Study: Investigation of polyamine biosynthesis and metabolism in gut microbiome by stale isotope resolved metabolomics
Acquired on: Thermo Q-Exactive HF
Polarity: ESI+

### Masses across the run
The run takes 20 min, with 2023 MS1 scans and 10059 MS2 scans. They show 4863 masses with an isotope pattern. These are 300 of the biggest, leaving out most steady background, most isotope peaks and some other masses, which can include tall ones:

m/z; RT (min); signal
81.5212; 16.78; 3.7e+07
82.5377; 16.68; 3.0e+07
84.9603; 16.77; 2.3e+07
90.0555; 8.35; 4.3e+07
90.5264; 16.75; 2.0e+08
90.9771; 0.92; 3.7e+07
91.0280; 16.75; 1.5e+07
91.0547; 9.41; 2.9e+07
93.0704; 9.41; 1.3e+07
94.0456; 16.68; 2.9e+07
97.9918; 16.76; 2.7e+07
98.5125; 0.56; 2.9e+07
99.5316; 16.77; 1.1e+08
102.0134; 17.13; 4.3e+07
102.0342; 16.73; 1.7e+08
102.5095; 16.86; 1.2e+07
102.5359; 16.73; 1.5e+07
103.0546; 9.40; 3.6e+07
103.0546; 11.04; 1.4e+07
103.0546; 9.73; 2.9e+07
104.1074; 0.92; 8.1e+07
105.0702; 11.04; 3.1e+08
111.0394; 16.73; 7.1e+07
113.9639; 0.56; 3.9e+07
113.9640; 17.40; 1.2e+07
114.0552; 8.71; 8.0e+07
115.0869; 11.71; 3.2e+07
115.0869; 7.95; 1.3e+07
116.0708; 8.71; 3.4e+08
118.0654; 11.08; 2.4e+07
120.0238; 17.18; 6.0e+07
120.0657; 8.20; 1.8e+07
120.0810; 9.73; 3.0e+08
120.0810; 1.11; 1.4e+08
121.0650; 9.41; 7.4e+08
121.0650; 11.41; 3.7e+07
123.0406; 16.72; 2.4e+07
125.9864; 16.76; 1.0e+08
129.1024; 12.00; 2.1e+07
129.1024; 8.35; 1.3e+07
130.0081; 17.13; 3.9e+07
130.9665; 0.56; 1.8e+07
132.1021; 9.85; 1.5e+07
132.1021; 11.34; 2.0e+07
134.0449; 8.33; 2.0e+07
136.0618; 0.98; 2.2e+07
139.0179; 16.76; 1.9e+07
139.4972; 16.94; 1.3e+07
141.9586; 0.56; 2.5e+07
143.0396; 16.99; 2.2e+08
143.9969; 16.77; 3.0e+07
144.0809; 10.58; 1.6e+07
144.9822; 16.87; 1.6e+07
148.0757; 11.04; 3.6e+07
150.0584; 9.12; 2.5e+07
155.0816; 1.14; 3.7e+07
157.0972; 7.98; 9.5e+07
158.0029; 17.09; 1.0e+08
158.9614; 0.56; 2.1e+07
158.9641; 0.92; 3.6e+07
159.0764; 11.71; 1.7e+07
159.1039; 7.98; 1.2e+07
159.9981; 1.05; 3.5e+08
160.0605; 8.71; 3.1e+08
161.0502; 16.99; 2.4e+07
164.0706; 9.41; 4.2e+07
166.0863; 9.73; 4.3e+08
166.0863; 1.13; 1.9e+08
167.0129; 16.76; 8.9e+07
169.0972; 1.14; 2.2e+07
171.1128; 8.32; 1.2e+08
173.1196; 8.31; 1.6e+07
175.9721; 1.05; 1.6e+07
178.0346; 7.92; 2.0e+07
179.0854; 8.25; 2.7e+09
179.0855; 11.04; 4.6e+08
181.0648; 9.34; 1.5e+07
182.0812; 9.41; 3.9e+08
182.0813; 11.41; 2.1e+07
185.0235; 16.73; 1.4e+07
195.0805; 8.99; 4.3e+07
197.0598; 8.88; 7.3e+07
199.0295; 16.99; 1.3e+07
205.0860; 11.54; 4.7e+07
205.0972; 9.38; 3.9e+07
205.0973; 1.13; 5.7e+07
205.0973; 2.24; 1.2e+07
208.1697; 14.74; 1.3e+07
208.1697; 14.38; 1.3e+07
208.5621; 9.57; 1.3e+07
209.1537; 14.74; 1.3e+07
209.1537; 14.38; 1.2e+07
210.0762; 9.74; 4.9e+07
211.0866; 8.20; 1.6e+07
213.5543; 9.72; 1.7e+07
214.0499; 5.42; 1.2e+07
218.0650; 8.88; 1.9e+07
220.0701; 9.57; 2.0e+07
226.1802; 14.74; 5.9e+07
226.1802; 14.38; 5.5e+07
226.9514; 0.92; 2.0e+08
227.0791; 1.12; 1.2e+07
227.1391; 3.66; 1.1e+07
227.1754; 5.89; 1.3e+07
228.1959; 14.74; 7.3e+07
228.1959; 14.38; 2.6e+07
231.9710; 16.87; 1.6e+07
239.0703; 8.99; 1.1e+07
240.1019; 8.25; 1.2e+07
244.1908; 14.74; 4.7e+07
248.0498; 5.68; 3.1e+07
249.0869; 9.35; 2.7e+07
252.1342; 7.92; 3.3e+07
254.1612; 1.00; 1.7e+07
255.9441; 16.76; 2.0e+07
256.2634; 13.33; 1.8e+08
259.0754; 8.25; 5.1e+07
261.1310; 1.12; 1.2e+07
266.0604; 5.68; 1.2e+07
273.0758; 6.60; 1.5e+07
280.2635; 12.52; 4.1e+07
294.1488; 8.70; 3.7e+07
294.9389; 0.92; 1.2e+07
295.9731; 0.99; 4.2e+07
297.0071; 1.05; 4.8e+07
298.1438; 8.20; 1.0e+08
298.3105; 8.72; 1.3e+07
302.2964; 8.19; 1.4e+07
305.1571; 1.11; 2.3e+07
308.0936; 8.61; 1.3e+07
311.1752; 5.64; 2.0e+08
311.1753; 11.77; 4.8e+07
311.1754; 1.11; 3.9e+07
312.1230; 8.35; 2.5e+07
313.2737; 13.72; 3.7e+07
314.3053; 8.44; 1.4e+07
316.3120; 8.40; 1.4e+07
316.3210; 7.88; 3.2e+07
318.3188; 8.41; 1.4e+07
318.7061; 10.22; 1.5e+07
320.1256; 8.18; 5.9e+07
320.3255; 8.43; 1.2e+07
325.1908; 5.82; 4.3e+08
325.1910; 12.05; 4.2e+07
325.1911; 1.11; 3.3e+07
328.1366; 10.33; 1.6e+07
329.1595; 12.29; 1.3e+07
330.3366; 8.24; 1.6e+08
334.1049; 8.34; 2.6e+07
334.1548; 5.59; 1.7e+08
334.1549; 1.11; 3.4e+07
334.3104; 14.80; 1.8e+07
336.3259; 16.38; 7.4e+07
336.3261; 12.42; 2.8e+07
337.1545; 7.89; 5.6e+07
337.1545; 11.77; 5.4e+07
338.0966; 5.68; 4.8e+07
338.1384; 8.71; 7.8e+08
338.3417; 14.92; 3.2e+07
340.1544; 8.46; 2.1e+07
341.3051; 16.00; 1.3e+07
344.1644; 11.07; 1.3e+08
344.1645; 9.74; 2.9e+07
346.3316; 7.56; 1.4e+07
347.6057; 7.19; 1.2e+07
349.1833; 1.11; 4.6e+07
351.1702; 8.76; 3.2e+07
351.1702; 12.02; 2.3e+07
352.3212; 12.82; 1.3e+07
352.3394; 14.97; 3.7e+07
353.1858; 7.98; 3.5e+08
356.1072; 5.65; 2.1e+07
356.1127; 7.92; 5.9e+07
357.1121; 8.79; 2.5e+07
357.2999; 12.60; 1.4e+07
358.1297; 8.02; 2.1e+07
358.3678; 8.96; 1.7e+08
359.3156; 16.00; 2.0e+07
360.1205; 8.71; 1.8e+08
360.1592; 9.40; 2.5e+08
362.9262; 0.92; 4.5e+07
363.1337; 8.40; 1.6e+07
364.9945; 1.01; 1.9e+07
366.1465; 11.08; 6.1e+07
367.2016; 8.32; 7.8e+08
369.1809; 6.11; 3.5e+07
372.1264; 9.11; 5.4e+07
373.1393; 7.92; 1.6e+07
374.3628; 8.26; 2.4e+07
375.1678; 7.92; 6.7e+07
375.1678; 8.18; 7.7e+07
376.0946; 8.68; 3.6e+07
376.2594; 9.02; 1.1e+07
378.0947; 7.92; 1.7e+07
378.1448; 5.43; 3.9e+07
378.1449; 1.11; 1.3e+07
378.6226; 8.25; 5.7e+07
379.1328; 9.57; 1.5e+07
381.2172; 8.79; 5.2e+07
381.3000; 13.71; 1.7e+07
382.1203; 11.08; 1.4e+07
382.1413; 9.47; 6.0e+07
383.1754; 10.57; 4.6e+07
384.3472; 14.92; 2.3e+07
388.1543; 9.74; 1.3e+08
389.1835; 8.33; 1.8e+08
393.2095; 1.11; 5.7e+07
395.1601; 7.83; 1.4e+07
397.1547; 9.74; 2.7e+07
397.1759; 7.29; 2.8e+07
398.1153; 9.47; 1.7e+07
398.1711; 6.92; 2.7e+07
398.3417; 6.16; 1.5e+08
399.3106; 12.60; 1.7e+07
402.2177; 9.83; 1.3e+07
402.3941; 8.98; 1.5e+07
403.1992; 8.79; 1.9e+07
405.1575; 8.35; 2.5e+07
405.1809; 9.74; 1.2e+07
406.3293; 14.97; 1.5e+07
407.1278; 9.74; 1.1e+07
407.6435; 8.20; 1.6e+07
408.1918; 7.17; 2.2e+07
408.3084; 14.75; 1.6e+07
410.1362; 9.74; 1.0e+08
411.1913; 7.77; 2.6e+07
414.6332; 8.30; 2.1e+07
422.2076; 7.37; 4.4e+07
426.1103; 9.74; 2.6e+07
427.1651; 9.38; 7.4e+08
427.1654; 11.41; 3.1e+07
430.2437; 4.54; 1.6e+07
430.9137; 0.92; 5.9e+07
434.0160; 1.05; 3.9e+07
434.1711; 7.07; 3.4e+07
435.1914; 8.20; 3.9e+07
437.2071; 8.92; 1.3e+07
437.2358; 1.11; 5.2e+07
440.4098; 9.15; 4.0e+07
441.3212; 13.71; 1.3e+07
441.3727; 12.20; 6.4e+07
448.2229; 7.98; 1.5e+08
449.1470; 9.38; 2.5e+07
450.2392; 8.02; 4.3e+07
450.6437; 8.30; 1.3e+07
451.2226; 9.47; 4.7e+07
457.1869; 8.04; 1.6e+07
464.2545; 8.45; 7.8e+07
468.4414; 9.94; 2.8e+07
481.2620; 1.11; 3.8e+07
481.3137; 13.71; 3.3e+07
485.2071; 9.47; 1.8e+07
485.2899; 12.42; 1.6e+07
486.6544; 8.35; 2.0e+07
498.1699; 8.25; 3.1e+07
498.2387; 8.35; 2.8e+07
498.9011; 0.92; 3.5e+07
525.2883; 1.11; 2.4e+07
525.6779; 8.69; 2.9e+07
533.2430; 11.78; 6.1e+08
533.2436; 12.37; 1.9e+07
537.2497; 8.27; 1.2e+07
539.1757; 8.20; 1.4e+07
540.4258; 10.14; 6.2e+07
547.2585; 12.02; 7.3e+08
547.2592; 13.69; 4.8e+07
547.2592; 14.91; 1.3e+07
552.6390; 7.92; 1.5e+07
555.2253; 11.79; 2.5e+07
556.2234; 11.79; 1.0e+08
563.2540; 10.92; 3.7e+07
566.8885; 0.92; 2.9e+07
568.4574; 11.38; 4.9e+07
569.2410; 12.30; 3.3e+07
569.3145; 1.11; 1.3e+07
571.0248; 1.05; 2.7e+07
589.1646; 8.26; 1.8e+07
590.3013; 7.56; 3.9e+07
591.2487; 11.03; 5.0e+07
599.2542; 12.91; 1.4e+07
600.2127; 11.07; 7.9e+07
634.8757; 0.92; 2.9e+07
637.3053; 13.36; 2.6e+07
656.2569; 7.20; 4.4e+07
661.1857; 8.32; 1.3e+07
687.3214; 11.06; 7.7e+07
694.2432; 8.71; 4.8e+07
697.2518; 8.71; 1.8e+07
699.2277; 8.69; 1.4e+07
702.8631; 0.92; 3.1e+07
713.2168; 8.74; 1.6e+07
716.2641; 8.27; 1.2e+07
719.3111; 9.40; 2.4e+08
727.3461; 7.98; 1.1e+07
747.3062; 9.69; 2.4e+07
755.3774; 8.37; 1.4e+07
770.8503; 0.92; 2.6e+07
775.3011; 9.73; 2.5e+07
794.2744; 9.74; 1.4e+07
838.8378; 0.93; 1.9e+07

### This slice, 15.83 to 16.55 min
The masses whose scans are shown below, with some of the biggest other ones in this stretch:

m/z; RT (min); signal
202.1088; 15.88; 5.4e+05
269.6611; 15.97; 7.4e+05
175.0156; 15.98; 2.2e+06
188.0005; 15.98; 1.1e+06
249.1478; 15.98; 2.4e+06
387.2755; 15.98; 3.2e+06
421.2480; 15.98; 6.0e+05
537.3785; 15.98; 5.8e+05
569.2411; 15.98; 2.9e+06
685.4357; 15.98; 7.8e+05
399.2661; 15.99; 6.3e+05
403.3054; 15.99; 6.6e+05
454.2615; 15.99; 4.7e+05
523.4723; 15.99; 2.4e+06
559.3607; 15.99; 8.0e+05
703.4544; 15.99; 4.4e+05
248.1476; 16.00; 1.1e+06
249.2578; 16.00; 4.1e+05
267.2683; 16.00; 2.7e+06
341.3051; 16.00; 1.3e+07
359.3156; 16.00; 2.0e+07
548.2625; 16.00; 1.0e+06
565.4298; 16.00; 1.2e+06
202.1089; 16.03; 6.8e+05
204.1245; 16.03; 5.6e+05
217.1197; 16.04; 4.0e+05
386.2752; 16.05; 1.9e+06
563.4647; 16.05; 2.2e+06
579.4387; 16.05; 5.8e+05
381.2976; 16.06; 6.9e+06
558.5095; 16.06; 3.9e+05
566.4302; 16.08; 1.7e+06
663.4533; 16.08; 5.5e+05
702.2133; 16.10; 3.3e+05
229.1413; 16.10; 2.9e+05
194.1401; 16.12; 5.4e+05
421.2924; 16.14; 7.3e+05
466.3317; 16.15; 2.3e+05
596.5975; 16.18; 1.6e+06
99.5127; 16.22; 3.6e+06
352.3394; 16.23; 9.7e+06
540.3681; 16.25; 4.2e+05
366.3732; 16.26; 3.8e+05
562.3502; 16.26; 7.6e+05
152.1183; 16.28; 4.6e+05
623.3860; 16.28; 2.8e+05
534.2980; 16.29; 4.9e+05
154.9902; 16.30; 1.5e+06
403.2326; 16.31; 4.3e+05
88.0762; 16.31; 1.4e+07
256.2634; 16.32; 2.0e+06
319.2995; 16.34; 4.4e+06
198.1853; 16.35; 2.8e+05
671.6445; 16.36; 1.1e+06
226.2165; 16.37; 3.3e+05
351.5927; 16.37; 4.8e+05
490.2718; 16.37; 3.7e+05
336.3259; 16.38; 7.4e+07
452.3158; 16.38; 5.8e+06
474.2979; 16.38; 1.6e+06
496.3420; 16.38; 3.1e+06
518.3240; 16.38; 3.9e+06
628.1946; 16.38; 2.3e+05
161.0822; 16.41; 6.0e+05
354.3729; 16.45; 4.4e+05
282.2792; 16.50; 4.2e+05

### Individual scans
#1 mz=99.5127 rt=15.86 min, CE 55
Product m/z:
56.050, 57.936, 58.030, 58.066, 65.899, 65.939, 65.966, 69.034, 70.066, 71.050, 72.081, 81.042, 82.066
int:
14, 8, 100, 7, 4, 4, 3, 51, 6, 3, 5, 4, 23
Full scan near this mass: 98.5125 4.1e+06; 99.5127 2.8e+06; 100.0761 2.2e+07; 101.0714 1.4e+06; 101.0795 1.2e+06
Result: No confident formula. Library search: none. The spectrum may be mixed.

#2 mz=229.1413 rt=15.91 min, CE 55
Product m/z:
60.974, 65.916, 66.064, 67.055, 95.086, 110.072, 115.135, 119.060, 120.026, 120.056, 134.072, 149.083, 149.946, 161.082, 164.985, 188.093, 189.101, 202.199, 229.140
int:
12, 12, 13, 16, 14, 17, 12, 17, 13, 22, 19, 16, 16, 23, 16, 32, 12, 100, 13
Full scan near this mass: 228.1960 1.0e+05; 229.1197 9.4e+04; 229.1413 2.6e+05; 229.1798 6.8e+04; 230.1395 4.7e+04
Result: Low-mass fragments fit 149.083 C7H9N4+, 134.072 C7H8N3+, 120.056 C6H6N3+, 119.060 C7H7N2+, 110.072 C5H8N3+. Commonly read as 110.072 (histidine immonium), though other structures fit. No confident formula. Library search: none.

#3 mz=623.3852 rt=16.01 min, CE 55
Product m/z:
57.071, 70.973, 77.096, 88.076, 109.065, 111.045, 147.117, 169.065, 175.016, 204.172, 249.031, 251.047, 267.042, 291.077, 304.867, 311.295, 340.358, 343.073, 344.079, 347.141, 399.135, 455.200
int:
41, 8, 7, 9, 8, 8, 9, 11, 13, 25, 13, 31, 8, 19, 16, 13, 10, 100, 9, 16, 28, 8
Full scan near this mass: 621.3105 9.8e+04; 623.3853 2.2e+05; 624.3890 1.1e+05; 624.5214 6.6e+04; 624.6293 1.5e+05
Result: Low-mass fragments fit 111.045 C6H7O2+, 109.065 C7H9O+, 88.076 C4H10NO+. No confident formula. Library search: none.

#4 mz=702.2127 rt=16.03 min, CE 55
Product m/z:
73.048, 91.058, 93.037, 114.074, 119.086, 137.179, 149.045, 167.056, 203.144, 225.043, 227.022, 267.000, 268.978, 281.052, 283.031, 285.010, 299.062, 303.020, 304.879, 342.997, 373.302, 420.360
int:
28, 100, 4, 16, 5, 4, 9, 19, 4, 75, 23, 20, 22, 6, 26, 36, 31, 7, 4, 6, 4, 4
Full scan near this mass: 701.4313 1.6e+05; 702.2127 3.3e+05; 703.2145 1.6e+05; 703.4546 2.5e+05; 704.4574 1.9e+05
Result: Likely siloxane background ion.

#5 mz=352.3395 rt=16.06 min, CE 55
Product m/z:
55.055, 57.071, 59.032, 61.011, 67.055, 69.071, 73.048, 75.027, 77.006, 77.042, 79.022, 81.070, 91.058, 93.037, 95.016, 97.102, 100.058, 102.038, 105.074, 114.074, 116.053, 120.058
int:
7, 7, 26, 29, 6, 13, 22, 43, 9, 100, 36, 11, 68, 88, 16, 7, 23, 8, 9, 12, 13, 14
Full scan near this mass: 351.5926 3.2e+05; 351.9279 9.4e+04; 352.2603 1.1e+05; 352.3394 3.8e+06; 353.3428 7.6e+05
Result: Low-mass fragments fit 97.102 C7H13+, 81.070 C6H9+. No confident formula. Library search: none.

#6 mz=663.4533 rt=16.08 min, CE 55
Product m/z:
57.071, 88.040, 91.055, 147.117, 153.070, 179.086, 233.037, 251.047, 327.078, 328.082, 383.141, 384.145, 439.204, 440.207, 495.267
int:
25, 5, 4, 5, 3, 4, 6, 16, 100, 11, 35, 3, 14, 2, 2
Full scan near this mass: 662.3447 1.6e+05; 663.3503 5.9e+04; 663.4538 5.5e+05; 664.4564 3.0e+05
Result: Ion C42H64O4P+, likely [M+H]+ of C42H63O4P; structure open. Likely class: Organic phosphoric acids and derivatives.
Structure candidates for C42H63O4P [M+H]+, most likely first: Tris(2,4-di-tert-butylphenyl)phosphate, CC(C)(C)c1ccc(OP(=O)(Oc2ccc(C(C)(C)C)cc2C(C)(C)C)Oc2ccc(C(C)(C)C)cc2C(C)(C)C)c(C(C)(C)C)c1 (48%); tris[2-(2,4,4-trimethylpentan-2-yl)phenyl] phosphate, CC(C)(C)CC(C)(C)c1ccccc1OP(=O)(Oc1ccccc1C(C)(C)CC(C)(C)C)Oc1ccccc1C(C)(C)CC(C)(C)C (5%); other (47%)
Annotated peaks: 57.071 C4H9+; 147.117 C11H15+; 233.037 C12H10O3P+; 251.047 C12H12O4P+; 327.078 C18H16O4P+; 439.204 C26H32O4P+

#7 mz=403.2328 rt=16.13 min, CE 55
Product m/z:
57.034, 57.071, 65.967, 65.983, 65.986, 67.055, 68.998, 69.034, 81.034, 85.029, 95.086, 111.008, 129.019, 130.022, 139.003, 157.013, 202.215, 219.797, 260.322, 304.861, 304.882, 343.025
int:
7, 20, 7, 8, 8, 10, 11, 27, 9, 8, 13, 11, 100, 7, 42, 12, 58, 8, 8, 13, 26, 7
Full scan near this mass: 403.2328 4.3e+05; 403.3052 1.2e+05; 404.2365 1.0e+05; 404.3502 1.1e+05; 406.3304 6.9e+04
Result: Ion C20H35O8+, likely [M+H]+ of C20H34O8; structure open. Likely class: Carboxylic acids and derivatives.
Annotated peaks: 57.034 C3H5O+; 57.071 C4H9+; 67.055 C5H7+; 68.998 C3HO2+; 69.034 C4H5O+; 81.034 C5H5O+; 85.029 C4H5O2+; 95.086 C7H11+; 111.008 C5H3O3+; 129.019 C5H5O4+; 157.013 C6H5O5+

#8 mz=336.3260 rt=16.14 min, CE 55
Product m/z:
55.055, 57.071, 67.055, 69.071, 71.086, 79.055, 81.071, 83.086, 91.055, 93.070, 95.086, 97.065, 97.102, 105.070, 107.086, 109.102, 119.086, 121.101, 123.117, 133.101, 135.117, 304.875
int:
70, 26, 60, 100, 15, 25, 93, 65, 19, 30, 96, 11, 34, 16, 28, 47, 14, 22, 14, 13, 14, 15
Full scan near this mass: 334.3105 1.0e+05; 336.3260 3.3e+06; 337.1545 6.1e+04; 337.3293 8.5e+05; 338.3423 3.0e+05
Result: A weak lead: FA 22:2 amide, C22H41NO, [M+H]+.
Annotated peaks: 55.055 C4H7+; 57.071 C4H9+; 67.055 C5H7+; 69.071 C5H9+; 71.086 C5H11+; 79.055 C6H7+; 81.071 C6H9+; 83.086 C6H11+; 91.055 C7H7+; 93.070 C7H9+; 95.086 C7H11+; 97.065 C6H9O+; 97.102 C7H13+; 105.070 C8H9+; 107.086 C8H11+; 109.102 C8H13+; 119.086 C9H11+; 121.101 C9H13+; 123.117 C9H15+; 133.101 C10H13+; 135.117 C10H15+

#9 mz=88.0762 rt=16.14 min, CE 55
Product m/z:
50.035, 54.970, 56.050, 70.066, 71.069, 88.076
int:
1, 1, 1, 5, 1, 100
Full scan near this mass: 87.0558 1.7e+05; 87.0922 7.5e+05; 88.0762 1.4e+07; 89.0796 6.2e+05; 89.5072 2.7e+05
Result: Mass differences fit H2O to 70.066, CH4O to 56.050. No confident formula. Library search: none.

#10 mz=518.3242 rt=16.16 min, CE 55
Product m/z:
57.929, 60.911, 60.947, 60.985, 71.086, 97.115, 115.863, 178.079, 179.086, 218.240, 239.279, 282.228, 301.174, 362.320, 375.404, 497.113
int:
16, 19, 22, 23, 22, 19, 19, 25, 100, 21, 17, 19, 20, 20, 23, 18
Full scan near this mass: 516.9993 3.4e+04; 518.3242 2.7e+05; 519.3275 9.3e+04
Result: Composition C31H45NNaO4+; not identified further. Another ion of the same compound would help confirm this. Much of the strong signal is not assigned to this ion.

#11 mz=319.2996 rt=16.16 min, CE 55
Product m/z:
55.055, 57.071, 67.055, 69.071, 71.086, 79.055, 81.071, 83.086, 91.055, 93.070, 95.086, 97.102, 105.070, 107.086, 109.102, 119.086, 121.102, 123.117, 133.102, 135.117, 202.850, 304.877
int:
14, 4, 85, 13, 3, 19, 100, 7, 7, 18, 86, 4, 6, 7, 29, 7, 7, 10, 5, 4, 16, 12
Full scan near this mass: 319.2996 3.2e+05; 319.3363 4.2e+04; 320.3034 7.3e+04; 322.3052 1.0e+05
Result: Ion C22H39O+, likely [M+H-H2O]+ of C22H40O2; structure open. Likely class: Fatty Acyls.
Annotated peaks: 55.055 C4H7+; 67.055 C5H7+; 69.071 C5H9+; 79.055 C6H7+; 81.071 C6H9+; 83.086 C6H11+; 91.055 C7H7+; 93.070 C7H9+; 95.086 C7H11+; 105.070 C8H9+; 107.086 C8H11+; 109.102 C8H13+; 119.086 C9H11+; 121.102 C9H13+ loss of C13H26O; 123.117 C9H15+ loss of C13H24O; 133.102 C10H13+ loss of C12H26O; 135.117 C10H15+ loss of C12H24O

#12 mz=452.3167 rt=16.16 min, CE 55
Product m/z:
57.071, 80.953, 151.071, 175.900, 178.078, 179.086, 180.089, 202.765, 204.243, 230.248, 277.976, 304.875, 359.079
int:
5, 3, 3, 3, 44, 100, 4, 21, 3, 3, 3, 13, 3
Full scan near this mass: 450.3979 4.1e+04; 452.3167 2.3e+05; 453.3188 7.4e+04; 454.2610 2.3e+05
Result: Tentative formulas, best first: C29H42NO3+ 0.71. If right, neutral C29H41NO3, [M+H]+. If C29H42NO3+: assigned ions: 179.086 C14H11+, 57.071 C4H9+. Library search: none.

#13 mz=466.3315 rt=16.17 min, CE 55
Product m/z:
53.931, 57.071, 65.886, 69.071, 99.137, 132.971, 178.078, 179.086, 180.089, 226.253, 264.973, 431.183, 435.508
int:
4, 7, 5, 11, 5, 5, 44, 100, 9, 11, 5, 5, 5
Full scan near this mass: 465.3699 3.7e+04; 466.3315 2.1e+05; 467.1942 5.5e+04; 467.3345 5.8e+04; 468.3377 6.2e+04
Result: Composition C30H44NO3+; not identified further. Likely class: Fluorenes.
Annotated peaks: 57.071 C4H9+; 69.071 C5H9+; 178.078 C14H10+•; 179.086 C14H11+

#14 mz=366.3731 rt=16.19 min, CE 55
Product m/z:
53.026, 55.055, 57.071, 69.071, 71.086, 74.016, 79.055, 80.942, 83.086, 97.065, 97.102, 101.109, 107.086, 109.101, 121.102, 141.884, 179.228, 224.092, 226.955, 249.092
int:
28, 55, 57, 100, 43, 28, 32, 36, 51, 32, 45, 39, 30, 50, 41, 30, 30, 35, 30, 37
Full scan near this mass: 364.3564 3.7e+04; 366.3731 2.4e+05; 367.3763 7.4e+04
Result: Ion formula probably C24H48NO+.
Annotated peaks: 55.055 C4H7+; 57.071 C4H9+; 69.071 C5H9+; 71.086 C5H11+; 79.055 C6H7+; 83.086 C6H11+; 97.065 C6H9O+; 97.102 C7H13+; 107.086 C8H11+; 109.101 C8H13+; 121.102 C9H13+

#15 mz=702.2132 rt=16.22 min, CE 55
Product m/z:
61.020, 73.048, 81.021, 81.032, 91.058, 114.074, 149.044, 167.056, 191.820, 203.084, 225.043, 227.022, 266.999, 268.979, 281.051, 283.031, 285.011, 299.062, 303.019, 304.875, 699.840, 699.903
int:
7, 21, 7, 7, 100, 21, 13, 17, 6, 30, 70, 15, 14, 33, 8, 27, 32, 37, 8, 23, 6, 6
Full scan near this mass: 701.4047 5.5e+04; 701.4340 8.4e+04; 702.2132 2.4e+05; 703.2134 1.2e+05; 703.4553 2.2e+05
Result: Likely siloxane background ion.

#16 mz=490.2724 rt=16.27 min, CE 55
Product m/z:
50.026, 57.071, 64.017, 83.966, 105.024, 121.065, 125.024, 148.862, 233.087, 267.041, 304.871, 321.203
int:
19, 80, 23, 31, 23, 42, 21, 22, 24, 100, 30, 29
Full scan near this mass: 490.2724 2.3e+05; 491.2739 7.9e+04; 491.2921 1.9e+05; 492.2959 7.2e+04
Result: Ion formula probably C29H41KNO3+. Another ion of the same compound would help confirm this.

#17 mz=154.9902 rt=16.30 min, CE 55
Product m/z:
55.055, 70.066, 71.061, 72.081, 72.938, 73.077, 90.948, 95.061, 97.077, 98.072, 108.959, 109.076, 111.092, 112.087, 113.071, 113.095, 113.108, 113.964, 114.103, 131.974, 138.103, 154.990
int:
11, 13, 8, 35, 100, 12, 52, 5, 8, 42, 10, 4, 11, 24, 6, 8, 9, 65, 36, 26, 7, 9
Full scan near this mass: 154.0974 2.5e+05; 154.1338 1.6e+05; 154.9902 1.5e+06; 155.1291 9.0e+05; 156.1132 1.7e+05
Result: No confident formula. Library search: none.

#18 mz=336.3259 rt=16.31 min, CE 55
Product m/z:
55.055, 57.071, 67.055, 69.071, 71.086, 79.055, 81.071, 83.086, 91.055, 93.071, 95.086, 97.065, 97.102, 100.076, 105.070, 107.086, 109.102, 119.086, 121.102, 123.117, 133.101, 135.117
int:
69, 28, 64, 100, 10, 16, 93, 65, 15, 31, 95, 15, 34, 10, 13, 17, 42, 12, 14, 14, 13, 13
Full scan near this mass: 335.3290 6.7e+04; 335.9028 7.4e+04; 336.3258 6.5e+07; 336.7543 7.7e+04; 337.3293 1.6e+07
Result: Composition C22H42NO+; not identified further.
Annotated peaks: 55.055 C4H7+; 57.071 C4H9+; 67.055 C5H7+; 69.071 C5H9+; 71.086 C5H11+; 79.055 C6H7+; 81.071 C6H9+; 83.086 C6H11+; 91.055 C7H7+; 93.071 C7H9+; 95.086 C7H11+; 97.065 C6H9O+; 97.102 C7H13+; 100.076 C5H10NO+; 105.070 C8H9+; 107.086 C8H11+; 109.102 C8H13+; 119.086 C9H11+; 121.102 C9H13+; 123.117 C9H15+; 133.101 C10H13+; 135.117 C10H15+

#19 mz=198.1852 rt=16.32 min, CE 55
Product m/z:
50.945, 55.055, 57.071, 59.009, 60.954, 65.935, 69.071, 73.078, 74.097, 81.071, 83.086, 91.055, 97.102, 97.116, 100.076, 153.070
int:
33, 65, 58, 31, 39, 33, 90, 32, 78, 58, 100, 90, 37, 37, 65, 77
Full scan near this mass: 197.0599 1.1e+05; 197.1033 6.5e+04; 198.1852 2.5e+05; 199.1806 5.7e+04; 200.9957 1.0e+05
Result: Composition C12H24NO+; not identified further.
Structure candidates for C12H23NO [M+H]+, most likely first: N-Octyl-2-pyrrolidone, CCCCCCCCN1CCCC1=O (16%); other (84%)
Annotated peaks: 55.055 C4H7+ loss of C8H17NO; 57.071 C4H9+ loss of C8H15NO; 69.071 C5H9+ loss of C7H15NO; 74.097 C4H12N+ loss of C8H12O; 81.071 C6H9+ loss of C6H15NO; 83.086 C6H11+ loss of C6H13NO; 91.055 C7H7+; 97.102 C7H13+ loss of C5H11NO; 100.076 C5H10NO+ loss of C7H14

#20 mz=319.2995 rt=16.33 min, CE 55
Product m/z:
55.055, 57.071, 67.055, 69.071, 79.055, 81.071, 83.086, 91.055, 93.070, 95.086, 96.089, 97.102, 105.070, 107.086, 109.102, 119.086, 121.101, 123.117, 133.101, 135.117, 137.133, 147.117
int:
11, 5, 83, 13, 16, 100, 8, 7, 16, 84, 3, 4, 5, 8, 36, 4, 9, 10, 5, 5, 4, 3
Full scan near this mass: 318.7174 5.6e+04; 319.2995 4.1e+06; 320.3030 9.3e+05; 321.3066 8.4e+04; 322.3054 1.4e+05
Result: Ion C22H39O+, likely [M+H-H2O]+ of C22H40O2; structure open. Likely class: Fatty Acyls.
Annotated peaks: 55.055 C4H7+; 57.071 C4H9+; 67.055 C5H7+; 69.071 C5H9+; 79.055 C6H7+; 81.071 C6H9+; 83.086 C6H11+; 91.055 C7H7+; 93.070 C7H9+; 95.086 C7H11+; 105.070 C8H9+; 107.086 C8H11+; 109.102 C8H13+; 119.086 C9H11+; 121.101 C9H13+ loss of C13H26O; 123.117 C9H15+ loss of C13H24O; 133.101 C10H13+ loss of C12H26O; 135.117 C10H15+ loss of C12H24O

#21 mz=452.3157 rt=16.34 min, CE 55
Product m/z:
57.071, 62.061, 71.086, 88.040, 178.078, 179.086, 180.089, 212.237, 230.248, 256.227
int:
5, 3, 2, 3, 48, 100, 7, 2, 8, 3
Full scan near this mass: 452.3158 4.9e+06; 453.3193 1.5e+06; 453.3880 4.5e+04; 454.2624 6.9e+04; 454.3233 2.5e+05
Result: Elutes with scan 16, and together they fit one molecule, C29H41NO3, as [M+K]+ there and [M+H]+ here. So this ion is probably C29H42NO3+.
Annotated peaks: 57.071 C4H9+; 178.078 C14H10+•; 179.086 C14H11+; 230.248 C14H32NO+

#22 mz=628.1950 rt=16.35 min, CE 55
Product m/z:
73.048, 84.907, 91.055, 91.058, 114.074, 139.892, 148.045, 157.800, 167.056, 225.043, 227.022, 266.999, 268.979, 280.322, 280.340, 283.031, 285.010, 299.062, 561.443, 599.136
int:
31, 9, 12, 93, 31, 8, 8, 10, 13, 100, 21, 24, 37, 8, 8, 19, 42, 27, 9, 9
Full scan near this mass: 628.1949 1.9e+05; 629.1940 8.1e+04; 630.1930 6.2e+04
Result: Likely siloxane background ion. A better scan would help confirm this.

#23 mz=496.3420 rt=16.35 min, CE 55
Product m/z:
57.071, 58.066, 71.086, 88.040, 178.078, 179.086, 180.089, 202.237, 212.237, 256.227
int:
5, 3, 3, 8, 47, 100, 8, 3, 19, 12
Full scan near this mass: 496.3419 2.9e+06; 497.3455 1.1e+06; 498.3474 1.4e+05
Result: Composition C31H46NO4+; not identified further. Likely class: Fluorenes.
Annotated peaks: 57.071 C4H9+; 88.040 C3H6NO2+; 178.078 C14H10+•; 179.086 C14H11+; 212.237 C14H30N+

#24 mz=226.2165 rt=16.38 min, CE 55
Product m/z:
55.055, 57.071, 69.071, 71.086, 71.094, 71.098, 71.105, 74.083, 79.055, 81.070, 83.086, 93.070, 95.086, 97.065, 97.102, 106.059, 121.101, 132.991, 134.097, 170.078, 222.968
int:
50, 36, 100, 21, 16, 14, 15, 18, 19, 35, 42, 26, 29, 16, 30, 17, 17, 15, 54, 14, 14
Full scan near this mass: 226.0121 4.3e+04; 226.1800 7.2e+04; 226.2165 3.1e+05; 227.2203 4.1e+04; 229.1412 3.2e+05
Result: Composition C14H28NO+; not identified further.
Annotated peaks: 55.055 C4H7+ loss of C10H21NO; 57.071 C4H9+ loss of C10H19NO; 69.071 C5H9+ loss of C9H19NO; 71.086 C5H11+ loss of C9H17NO; 79.055 C6H7+; 81.070 C6H9+ loss of C8H19NO; 83.086 C6H11+ loss of C8H17NO; 93.070 C7H9+; 95.086 C7H11+ loss of C7H17NO; 97.065 C6H9O+ loss of C8H19N; 97.102 C7H13+ loss of C7H15NO; 121.101 C9H13+

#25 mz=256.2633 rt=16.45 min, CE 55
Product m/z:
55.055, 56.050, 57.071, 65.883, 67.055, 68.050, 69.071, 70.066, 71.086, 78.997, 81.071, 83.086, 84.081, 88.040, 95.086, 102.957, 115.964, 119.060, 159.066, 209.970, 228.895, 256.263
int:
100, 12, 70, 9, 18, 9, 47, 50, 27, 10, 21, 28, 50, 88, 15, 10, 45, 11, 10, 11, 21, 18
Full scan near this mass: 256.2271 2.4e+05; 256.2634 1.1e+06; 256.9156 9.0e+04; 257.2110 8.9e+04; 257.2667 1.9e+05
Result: Composition C16H34NO+; not identified further.
Annotated peaks: 55.055 C4H7+; 56.050 C3H6N+; 57.071 C4H9+ loss of C12H25NO; 67.055 C5H7+; 68.050 C4H6N+; 69.071 C5H9+ loss of C11H25NO; 70.066 C4H8N+ loss of C12H26O; 71.086 C5H11+ loss of C11H23NO; 81.071 C6H9+; 83.086 C6H11+ loss of C10H23NO; 84.081 C5H10N+ loss of C11H24O; 95.086 C7H11+; 256.263 C16H34NO+ precursor

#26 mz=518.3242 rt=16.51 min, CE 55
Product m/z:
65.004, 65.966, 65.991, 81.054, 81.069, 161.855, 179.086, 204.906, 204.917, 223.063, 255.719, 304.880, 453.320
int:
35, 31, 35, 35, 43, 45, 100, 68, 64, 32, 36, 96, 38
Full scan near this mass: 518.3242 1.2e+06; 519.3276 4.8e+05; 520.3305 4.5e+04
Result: Composition C31H45NNaO4+; not identified further. Another ion of the same compound would help confirm this. Much of the strong signal is not assigned to this ion.

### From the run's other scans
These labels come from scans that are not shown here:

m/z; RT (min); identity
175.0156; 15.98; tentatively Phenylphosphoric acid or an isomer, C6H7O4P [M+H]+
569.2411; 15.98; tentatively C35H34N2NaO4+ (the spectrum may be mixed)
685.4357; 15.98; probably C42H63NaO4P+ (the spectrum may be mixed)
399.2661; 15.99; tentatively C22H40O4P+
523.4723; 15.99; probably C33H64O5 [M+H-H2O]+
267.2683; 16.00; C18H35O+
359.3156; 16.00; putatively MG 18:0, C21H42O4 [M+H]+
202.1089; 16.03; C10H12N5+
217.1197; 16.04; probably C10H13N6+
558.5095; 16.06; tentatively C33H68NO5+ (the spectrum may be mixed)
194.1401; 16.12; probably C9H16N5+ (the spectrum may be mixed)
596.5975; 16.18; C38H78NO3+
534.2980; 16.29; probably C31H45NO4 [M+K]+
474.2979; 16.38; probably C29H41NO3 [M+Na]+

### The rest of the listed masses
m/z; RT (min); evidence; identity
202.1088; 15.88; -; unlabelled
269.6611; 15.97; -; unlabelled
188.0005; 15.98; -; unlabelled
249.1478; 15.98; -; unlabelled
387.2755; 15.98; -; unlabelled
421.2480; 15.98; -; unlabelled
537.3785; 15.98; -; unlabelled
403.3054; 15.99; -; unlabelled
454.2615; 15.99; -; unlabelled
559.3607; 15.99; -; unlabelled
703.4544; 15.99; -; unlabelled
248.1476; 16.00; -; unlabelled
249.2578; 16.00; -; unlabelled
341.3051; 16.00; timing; probably [M+H-H2O]+ of the molecule that gives 359.3156 (putatively MG 18:0)
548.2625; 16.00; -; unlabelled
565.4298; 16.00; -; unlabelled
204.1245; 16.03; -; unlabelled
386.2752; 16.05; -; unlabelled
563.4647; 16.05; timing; probably [M+Na]+ of the molecule that gives 558.5095 (tentatively C33H64O5)
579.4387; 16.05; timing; probably [M+K]+ of the molecule that gives 558.5095 (tentatively C33H64O5)
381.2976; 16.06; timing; probably [M+Na]+ of the molecule that gives 359.3156 (putatively MG 18:0)
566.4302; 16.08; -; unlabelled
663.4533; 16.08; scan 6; probably C42H63O4P [M+H]+
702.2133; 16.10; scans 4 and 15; probably a siloxane background ion
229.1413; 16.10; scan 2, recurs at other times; unlabelled (perhaps background, or a peak's tail)
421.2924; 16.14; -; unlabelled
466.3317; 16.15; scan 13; C30H44NO3+
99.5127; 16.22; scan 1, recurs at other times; unlabelled (perhaps background, or a peak's tail)
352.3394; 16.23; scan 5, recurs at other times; unlabelled (perhaps background, or a peak's tail)
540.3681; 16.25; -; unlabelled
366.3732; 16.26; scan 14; tentatively C24H48NO+
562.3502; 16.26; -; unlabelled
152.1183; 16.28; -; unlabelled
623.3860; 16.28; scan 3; unlabelled
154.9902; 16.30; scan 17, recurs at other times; unlabelled (perhaps background, or a peak's tail)
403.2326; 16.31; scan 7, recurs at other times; probably C20H34O8 [M+H]+ (perhaps background, or a peak's tail)
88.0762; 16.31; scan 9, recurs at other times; unlabelled (perhaps background, or a peak's tail)
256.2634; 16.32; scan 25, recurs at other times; C16H34NO+ (perhaps background, or a peak's tail)
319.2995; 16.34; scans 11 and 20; probably C22H40O2 [M+H-H2O]+
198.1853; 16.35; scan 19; C12H24NO+
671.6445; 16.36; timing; probably [2M+H]+ of the molecule that gives 336.3259 (tentatively FA 22:2 amide), usually a lab contaminant
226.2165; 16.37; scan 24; C14H28NO+
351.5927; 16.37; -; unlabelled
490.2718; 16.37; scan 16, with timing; probably [M+K]+ of the molecule that gives 474.2979 (C29H41NO3)
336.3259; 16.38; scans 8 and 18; tentatively FA 22:2 amide, C22H41NO [M+H]+, usually a lab contaminant
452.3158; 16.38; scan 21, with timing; probably [M+H]+ of the molecule that gives 474.2979 (C29H41NO3)
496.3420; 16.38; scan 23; C31H46NO4+
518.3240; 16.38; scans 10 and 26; probably C31H45NNaO4+ (the spectrum may be mixed)
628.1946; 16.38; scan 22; probably a siloxane background ion
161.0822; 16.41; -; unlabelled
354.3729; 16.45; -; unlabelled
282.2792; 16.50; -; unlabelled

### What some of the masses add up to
- At 16.00 min, 3 masses probably come from one molecule, putatively MG 18:0 (C21H42O4): 359.3156 [M+H]+, 381.2976 [M+Na]+ and 341.3051 [M+H-H2O]+.
- At 16.06 min, 3 masses probably come from one molecule, C33H64O5: 558.5095 [M+NH4]+, 563.4647 [M+Na]+ and 579.4387 [M+K]+.
- At 16.38 min, 2 masses probably come from one molecule, tentatively FA 22:2 amide (C22H41NO), usually a lab contaminant: 336.3259 [M+H]+ and 671.6445 [2M+H]+.
- At 16.38 min, 3 masses probably come from one molecule, C29H41NO3: 474.2979 [M+Na]+, 452.3158 [M+H]+ and 490.2718 [M+K]+.